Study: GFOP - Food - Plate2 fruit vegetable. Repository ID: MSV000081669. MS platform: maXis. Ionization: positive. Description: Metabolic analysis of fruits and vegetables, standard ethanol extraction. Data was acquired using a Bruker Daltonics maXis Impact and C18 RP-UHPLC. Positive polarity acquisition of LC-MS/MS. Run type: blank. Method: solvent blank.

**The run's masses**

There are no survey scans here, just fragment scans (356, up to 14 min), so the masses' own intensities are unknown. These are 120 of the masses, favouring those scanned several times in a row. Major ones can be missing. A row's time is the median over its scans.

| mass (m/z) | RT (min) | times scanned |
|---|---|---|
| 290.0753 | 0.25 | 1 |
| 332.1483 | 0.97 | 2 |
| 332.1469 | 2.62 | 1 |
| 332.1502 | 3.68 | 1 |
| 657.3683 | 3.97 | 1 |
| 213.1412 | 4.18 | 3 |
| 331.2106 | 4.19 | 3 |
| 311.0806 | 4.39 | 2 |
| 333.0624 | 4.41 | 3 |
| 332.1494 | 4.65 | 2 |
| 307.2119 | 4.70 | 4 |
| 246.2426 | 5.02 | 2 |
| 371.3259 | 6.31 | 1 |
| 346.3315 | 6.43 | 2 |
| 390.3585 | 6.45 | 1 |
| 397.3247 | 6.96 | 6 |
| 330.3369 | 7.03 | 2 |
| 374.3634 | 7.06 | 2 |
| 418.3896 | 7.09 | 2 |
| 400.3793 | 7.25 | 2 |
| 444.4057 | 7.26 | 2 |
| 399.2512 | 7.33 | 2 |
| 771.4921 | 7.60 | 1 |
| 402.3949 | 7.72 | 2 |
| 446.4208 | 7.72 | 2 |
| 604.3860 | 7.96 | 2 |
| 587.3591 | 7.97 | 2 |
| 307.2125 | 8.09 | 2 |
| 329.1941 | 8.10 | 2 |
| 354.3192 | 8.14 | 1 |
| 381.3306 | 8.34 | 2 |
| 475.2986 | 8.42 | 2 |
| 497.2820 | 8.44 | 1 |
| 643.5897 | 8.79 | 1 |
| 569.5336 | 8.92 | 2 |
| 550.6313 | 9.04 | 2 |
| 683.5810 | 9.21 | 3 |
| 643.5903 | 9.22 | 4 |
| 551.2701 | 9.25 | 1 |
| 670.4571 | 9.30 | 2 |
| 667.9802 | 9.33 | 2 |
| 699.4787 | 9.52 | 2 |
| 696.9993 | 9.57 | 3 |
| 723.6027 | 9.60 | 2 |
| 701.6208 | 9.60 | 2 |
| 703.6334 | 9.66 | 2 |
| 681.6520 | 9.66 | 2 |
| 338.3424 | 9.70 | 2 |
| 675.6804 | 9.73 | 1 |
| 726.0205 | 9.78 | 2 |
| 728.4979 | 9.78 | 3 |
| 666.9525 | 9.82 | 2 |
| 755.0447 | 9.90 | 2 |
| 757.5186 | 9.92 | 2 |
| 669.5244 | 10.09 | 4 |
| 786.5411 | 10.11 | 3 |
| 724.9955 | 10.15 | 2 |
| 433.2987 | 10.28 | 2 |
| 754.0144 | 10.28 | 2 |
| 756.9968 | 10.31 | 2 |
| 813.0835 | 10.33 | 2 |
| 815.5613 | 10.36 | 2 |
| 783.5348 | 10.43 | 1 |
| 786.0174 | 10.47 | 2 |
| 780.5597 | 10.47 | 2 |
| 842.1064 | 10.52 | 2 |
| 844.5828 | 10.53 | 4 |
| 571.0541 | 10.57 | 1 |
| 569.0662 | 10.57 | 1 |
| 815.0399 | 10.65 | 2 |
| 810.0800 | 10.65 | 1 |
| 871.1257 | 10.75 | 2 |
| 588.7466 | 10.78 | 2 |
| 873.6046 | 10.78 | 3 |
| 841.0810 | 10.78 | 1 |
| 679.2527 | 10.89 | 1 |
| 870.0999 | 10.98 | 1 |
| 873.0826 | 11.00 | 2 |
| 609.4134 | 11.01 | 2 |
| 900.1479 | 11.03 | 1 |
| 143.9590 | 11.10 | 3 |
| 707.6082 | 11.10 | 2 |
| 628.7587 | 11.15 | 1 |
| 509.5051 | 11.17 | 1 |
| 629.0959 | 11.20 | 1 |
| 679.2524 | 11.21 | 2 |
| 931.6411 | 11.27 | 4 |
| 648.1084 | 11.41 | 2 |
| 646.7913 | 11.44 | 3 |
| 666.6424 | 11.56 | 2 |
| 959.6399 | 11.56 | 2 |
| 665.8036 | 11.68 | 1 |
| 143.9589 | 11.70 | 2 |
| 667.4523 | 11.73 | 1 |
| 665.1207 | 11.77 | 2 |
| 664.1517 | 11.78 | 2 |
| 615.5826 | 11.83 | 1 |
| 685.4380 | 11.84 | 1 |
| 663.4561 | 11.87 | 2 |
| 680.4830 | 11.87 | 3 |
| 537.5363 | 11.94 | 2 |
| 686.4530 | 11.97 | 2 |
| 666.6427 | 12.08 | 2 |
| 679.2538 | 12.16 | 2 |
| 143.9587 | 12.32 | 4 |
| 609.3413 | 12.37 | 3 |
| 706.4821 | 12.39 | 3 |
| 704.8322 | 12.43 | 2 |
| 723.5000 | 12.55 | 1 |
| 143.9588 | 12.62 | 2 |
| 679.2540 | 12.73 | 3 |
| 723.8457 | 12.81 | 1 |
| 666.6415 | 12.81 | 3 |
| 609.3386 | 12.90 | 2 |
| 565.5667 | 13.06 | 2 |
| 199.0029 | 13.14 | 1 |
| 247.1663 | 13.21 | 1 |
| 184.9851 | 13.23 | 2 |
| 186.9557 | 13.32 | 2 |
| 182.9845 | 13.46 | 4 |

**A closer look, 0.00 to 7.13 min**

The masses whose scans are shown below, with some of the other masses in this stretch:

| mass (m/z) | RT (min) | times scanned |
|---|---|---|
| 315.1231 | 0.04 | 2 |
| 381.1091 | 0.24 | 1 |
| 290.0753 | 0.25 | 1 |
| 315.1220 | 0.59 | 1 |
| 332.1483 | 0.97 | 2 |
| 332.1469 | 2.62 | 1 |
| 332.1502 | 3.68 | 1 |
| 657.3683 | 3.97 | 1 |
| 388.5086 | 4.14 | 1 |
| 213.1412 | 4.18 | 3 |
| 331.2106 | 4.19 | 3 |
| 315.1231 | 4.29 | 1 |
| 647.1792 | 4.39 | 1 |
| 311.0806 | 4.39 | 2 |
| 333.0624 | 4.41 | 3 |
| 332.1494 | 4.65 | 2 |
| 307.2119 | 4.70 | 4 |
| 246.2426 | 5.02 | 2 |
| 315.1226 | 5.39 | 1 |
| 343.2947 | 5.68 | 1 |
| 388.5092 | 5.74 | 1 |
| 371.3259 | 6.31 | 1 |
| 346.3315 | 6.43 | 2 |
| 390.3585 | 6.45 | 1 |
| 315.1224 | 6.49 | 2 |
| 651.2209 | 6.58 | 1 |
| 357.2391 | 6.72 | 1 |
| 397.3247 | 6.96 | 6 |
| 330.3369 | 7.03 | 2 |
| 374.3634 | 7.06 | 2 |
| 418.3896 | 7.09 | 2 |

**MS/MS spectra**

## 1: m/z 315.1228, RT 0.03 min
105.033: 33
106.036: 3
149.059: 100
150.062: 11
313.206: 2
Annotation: [M+H]+ of C18H18O5; probably Diethylene glycol dibenzoate, O=C(OCCOCCOC(=O)c1ccccc1)c1ccccc1 or a near isomer. (p = 0.89).
Peak assignments: 105.033: C7H5O+; 149.059: C9H9O2+
Ranked candidates for C18H18O5 [M+H]+: Diethylene glycol dibenzoate, O=C(OCCOCCOC(=O)c1ccccc1)c1ccccc1 (42%); other (58%)

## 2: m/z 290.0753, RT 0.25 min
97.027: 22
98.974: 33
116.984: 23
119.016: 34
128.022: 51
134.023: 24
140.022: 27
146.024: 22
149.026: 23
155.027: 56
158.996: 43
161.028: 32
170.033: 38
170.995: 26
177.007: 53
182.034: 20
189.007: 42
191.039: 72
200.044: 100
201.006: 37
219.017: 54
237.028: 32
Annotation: Probably not a sample metabolite as such: calcium adduct ion, CaC6H20NO9+. (p = 0.55)

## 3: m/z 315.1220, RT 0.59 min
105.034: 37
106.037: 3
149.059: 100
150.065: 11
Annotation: [M+H]+ of C18H18O5; probably Diethylene glycol dibenzoate, O=C(OCCOCCOC(=O)c1ccccc1)c1ccccc1 or a near isomer. (p = 0.89).
Peak assignments: 105.034: C7H5O+; 149.059: C9H9O2+
Ranked candidates for C18H18O5 [M+H]+: Diethylene glycol dibenzoate, O=C(OCCOCCOC(=O)c1ccccc1)c1ccccc1 (42%); other (58%)

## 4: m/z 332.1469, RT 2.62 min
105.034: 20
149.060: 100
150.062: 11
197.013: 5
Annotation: [M+NH4]+ of C18H18O5; probably Diethylene glycol dibenzoate, O=C(OCCOCCOC(=O)c1ccccc1)c1ccccc1 or a near isomer. (p = 0.89). Likely class: Benzene and substituted derivatives.
Peak assignments: 105.034: C7H5O+; 149.060: C9H9O2+
Ranked candidates for C18H18O5 [M+NH4]+: Diethylene glycol dibenzoate, O=C(OCCOCCOC(=O)c1ccccc1)c1ccccc1 (49%); other (51%)

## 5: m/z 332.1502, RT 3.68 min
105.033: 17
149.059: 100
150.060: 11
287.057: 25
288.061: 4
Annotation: Best ion formula, uncertain: C18H22NO5+.

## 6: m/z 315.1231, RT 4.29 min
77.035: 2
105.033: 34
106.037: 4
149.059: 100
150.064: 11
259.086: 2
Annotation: [M+H]+ of C18H18O5; probably Diethylene glycol dibenzoate, O=C(OCCOCCOC(=O)c1ccccc1)c1ccccc1 or a near isomer. (p = 0.89).
Peak assignments: 105.033: C7H5O+; 149.059: C9H9O2+
Ranked candidates for C18H18O5 [M+H]+: Diethylene glycol dibenzoate, O=C(OCCOCCOC(=O)c1ccccc1)c1ccccc1 (42%); other (58%)

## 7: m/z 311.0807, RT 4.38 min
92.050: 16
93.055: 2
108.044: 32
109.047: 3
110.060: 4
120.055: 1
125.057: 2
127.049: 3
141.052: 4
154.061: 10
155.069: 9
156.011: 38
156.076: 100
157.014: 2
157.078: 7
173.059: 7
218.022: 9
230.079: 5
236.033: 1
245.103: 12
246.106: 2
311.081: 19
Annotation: [M+H]+ of C12H14N4O4S, probably Sulfadimethoxine, COc1cc(NS(=O)(=O)c2ccc(N)cc2)nc(OC)n1. (p = 0.79). Likely class: Benzene and substituted derivatives.
Peak assignments: 92.050: C6H6N+ from *c1ccc(N)cc1; 108.044: C6H6NO+; 154.061: C6H8N3O2+ from *Nc1cc(OC)nc(OC)n1; 156.011: C6H6NO2S+ from *S(=O)(=O)c1ccc(N)cc1; 156.076: C6H10N3O2+ from *Nc1cc(OC)nc(OC)n1; 218.022: C6H8N3O4S+ from *S(=O)(=O)Nc1cc(OC)nc(OC)n1; 245.103: C12H13N4O2+; 311.081: C12H15N4O4S+ (precursor)
Ranked candidates for C12H14N4O4S [M+H]+: Sulfadimethoxine, COc1cc(NS(=O)(=O)c2ccc(N)cc2)nc(OC)n1 (79%); sulphamoprine, COc1cc(OC)nc(NS(=O)(=O)c2ccc(N)cc2)n1 (9%); Sulfadoxine, COc1ncnc(NS(=O)(=O)c2ccc(N)cc2)c1OC (5%); other (7%)

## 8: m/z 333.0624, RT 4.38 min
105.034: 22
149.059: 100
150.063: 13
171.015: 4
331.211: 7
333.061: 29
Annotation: Comes out with scan 7, and the two masses fit one molecule, C12H14N4O4S, as [M+H]+ there and [M+Na]+ here. [M+Na]+ of C12H14N4O4S, probably Sulfadimethoxine, COc1cc(NS(=O)(=O)c2ccc(N)cc2)nc(OC)n1. (p = 0.74). Likely class: Benzene and substituted derivatives. This ion alone may not settle the call.
Peak assignments: 105.034: C7H5O+; 149.059: C9H9O2+; 333.061: C12H14N4NaO4S+ (precursor)

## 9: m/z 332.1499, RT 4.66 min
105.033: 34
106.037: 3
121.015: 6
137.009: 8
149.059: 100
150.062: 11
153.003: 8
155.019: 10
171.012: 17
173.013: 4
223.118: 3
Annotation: Tentatively Diethylene glycol dibenzoate, O=C(OCCOCCOC(=O)c1ccccc1)c1ccccc1 (C18H18O5, [M+NH4]+). The call may need more than this one scan. (p = 0.56).
Peak assignments: 105.033: C7H5O+; 149.059: C9H9O2+
Ranked candidates for C18H18O5 [M+NH4]+: Diethylene glycol dibenzoate, O=C(OCCOCCOC(=O)c1ccccc1)c1ccccc1 (56%); other (44%)

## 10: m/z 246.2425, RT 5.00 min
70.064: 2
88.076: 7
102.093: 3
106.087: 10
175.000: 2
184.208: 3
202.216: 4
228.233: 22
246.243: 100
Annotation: The ion is C14H32NO2+. (p = 1.00).
Peak assignments: 202.216: C12H28NO+; 228.233: C14H30NO+; 246.243: C14H32NO2+ (precursor)

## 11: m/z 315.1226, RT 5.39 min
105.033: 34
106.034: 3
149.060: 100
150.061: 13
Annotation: [M+H]+ of C18H18O5; probably Diethylene glycol dibenzoate, O=C(OCCOCCOC(=O)c1ccccc1)c1ccccc1 or a near isomer. (p = 0.89).
Peak assignments: 105.033: C7H5O+; 149.060: C9H9O2+
Ranked candidates for C18H18O5 [M+H]+: Diethylene glycol dibenzoate, O=C(OCCOCCOC(=O)c1ccccc1)c1ccccc1 (42%); other (58%)

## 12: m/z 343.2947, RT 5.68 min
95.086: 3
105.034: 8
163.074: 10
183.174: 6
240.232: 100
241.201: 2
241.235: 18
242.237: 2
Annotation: The ion is C19H39N2O3+. (p = 1.00). Likely class: Carboxylic acids and derivatives.
Peak assignments: 105.034: C7H5O+; 183.174: C12H23O+; 240.232: C15H30NO+

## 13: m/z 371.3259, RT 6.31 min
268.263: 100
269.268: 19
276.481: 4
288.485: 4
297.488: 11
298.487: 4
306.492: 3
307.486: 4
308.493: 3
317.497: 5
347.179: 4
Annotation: Best ion formula, uncertain: C21H43N2O3+. (p = 0.81).
Peak assignments: 268.263: C17H34NO+

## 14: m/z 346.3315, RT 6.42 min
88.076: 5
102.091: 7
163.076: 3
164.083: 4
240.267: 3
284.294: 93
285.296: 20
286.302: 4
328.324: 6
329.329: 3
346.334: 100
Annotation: Tentatively 2-[2-(2-hydroxyethoxy)ethyl-tetradecylamino]ethanol, CCCCCCCCCCCCCCN(CCO)CCOCCO or a related isomer (C20H43NO3, [M+H]+). (p = 0.63). Likely class: Organonitrogen compounds.
Peak assignments: 88.076: C4H10NO+; 102.091: C5H12NO+; 284.294: C18H38NO+; 346.334: C20H44NO3+ (precursor)

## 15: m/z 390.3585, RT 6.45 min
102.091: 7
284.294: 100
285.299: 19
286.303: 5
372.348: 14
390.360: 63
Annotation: C22H48NO4+ fits the precursor's mass; [M+H]+ of C22H47NO4. Structure not assigned.
Peak assignments: 102.091: C5H12NO+; 284.294: C18H38NO+; 372.348: C22H46NO3+; 390.360: C22H48NO4+ (precursor)

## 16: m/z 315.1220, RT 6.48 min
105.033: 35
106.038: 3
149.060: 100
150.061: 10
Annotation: [M+H]+ of C18H18O5; probably Diethylene glycol dibenzoate, O=C(OCCOCCOC(=O)c1ccccc1)c1ccccc1 or a near isomer. (p = 0.89).
Peak assignments: 105.033: C7H5O+; 149.060: C9H9O2+
Ranked candidates for C18H18O5 [M+H]+: Diethylene glycol dibenzoate, O=C(OCCOCCOC(=O)c1ccccc1)c1ccccc1 (42%); other (58%)

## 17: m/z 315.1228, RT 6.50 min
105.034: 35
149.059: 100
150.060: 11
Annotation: [M+H]+ of C18H18O5; probably Diethylene glycol dibenzoate, O=C(OCCOCCOC(=O)c1ccccc1)c1ccccc1 or a near isomer. (p = 0.89).
Peak assignments: 105.034: C7H5O+; 149.059: C9H9O2+
Ranked candidates for C18H18O5 [M+H]+: Diethylene glycol dibenzoate, O=C(OCCOCCOC(=O)c1ccccc1)c1ccccc1 (42%); other (58%)

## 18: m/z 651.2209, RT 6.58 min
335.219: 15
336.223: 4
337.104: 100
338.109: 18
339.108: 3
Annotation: The ion is C36H36NaO10+. (p = 0.98).
Peak assignments: 337.104: C18H18NaO5+

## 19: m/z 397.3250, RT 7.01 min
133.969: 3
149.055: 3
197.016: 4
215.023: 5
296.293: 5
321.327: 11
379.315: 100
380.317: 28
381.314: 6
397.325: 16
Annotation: Precursor loses H2O to 379.315. Ranked ion formulas (unconfirmed): C23H45N2OS+, score 0.31.

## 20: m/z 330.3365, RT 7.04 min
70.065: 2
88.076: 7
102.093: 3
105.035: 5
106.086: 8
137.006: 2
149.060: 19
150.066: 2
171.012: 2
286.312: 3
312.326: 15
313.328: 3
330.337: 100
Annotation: The ion is C20H44NO2+. (p = 1.00).
Peak assignments: 286.312: C18H40NO+; 312.326: C20H42NO+; 330.337: C20H44NO2+ (precursor)

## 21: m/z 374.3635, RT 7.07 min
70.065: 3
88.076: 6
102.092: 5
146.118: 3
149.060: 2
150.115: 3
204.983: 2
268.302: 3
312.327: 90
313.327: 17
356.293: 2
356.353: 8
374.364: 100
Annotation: [M+H]+ of C22H47NO3; probably 2-[hexadecyl-[2-(2-hydroxyethoxy)ethyl]amino]ethanol, CCCCCCCCCCCCCCCCN(CCO)CCOCCO or a near isomer. (p = 0.71). Likely class: Organonitrogen compounds.
Peak assignments: 88.076: C4H10NO+; 102.092: C5H12NO+; 312.327: C20H42NO+; 356.353: C22H46NO2+; 374.364: C22H48NO3+ (precursor)

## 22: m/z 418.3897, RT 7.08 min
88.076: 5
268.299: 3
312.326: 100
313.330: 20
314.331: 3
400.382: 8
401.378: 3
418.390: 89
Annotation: Likely formula C24H51NO4 ([M+H]+, ion C24H52NO4+). (p = 0.93). Likely class: Organonitrogen compounds.
Peak assignments: 88.076: C4H10NO+; 312.326: C20H42NO+; 418.390: C24H52NO4+ (precursor)
Ranked candidates for C24H51NO4 [M+H]+: CCCCCCCCCCCCCCCCN(CCO)CCOCCOCCO (in silico) (20%); other (80%)

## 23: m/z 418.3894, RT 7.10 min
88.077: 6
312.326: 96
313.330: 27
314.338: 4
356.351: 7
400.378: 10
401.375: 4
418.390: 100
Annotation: Tentatively CCCCCCCCCCCCCCCCN(CCOCCO)CCOCCO or a related isomer (C24H51NO4, [M+H]+). (p = 0.61).
Peak assignments: 312.326: C20H42NO+; 356.351: C22H46NO2+; 400.378: C24H50NO3+; 418.390: C24H52NO4+ (precursor)

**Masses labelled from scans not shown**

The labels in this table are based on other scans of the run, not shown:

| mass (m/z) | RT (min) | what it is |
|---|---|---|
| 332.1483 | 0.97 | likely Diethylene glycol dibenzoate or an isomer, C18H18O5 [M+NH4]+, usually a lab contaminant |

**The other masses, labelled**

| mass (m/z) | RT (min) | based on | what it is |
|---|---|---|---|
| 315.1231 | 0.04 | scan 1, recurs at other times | likely Diethylene glycol dibenzoate or an isomer, C18H18O5 [M+H]+, usually a lab contaminant (perhaps background, or a peak's tail) |
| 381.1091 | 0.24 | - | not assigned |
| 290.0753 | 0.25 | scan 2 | probably a calcium adduct ion |
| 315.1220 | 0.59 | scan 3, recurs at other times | likely Diethylene glycol dibenzoate or an isomer, C18H18O5 [M+H]+, usually a lab contaminant (perhaps background, or a peak's tail) |
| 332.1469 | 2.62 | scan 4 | likely Diethylene glycol dibenzoate or an isomer, C18H18O5 [M+NH4]+, usually a lab contaminant |
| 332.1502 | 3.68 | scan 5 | tentatively C18H22NO5+ |
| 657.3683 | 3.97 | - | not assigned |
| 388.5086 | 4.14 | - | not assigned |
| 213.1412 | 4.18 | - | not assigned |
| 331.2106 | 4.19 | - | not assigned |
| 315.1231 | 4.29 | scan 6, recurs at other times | likely Diethylene glycol dibenzoate or an isomer, C18H18O5 [M+H]+, usually a lab contaminant (perhaps background, or a peak's tail) |
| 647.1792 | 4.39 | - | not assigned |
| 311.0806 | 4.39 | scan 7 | likely Sulfadimethoxine, C12H14N4O4S [M+H]+, often an added standard |
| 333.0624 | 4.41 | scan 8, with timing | probably [M+Na]+ of the molecule that gives 311.0806 (likely Sulfadimethoxine), often an added standard |
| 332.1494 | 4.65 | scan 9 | tentatively Diethylene glycol dibenzoate, C18H18O5 [M+NH4]+, usually a lab contaminant |
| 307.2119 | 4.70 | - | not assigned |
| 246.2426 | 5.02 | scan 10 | C14H32NO2+ |
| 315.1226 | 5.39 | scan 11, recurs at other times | likely Diethylene glycol dibenzoate or an isomer, C18H18O5 [M+H]+, usually a lab contaminant (perhaps background, or a peak's tail) |
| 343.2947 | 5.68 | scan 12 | C19H39N2O3+ |
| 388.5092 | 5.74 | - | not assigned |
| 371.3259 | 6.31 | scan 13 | tentatively C21H43N2O3+ |
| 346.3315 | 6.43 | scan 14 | tentatively 2-[2-(2-hydroxyethoxy)ethyl-tetradecylamino]ethanol or an isomer, C20H43NO3 [M+H]+, usually a lab contaminant |
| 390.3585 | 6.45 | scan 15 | probably C22H47NO4 [M+H]+ |
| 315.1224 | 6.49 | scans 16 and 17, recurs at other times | likely Diethylene glycol dibenzoate or an isomer, C18H18O5 [M+H]+, usually a lab contaminant (perhaps background, or a peak's tail) |
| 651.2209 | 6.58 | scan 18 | C36H36NaO10+ |
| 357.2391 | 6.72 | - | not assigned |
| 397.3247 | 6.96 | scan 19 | not assigned |
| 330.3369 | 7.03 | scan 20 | C20H44NO2+ |
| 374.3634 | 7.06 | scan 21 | likely 2-[hexadecyl-[2-(2-hydroxyethoxy)ethyl]amino]ethanol or an isomer, C22H47NO3 [M+H]+, usually a lab contaminant |
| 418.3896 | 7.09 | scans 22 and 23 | tentatively CCCCCCCCCCCCCCCCN(CCOCCO)CCOCCO or an isomer, C24H51NO4 [M+H]+, usually a lab contaminant |

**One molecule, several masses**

- At 4.39 min, 2 masses probably come from one molecule, likely Sulfadimethoxine (C12H14N4O4S), often an added standard: 311.0806 [M+H]+ and 333.0624 [M+Na]+.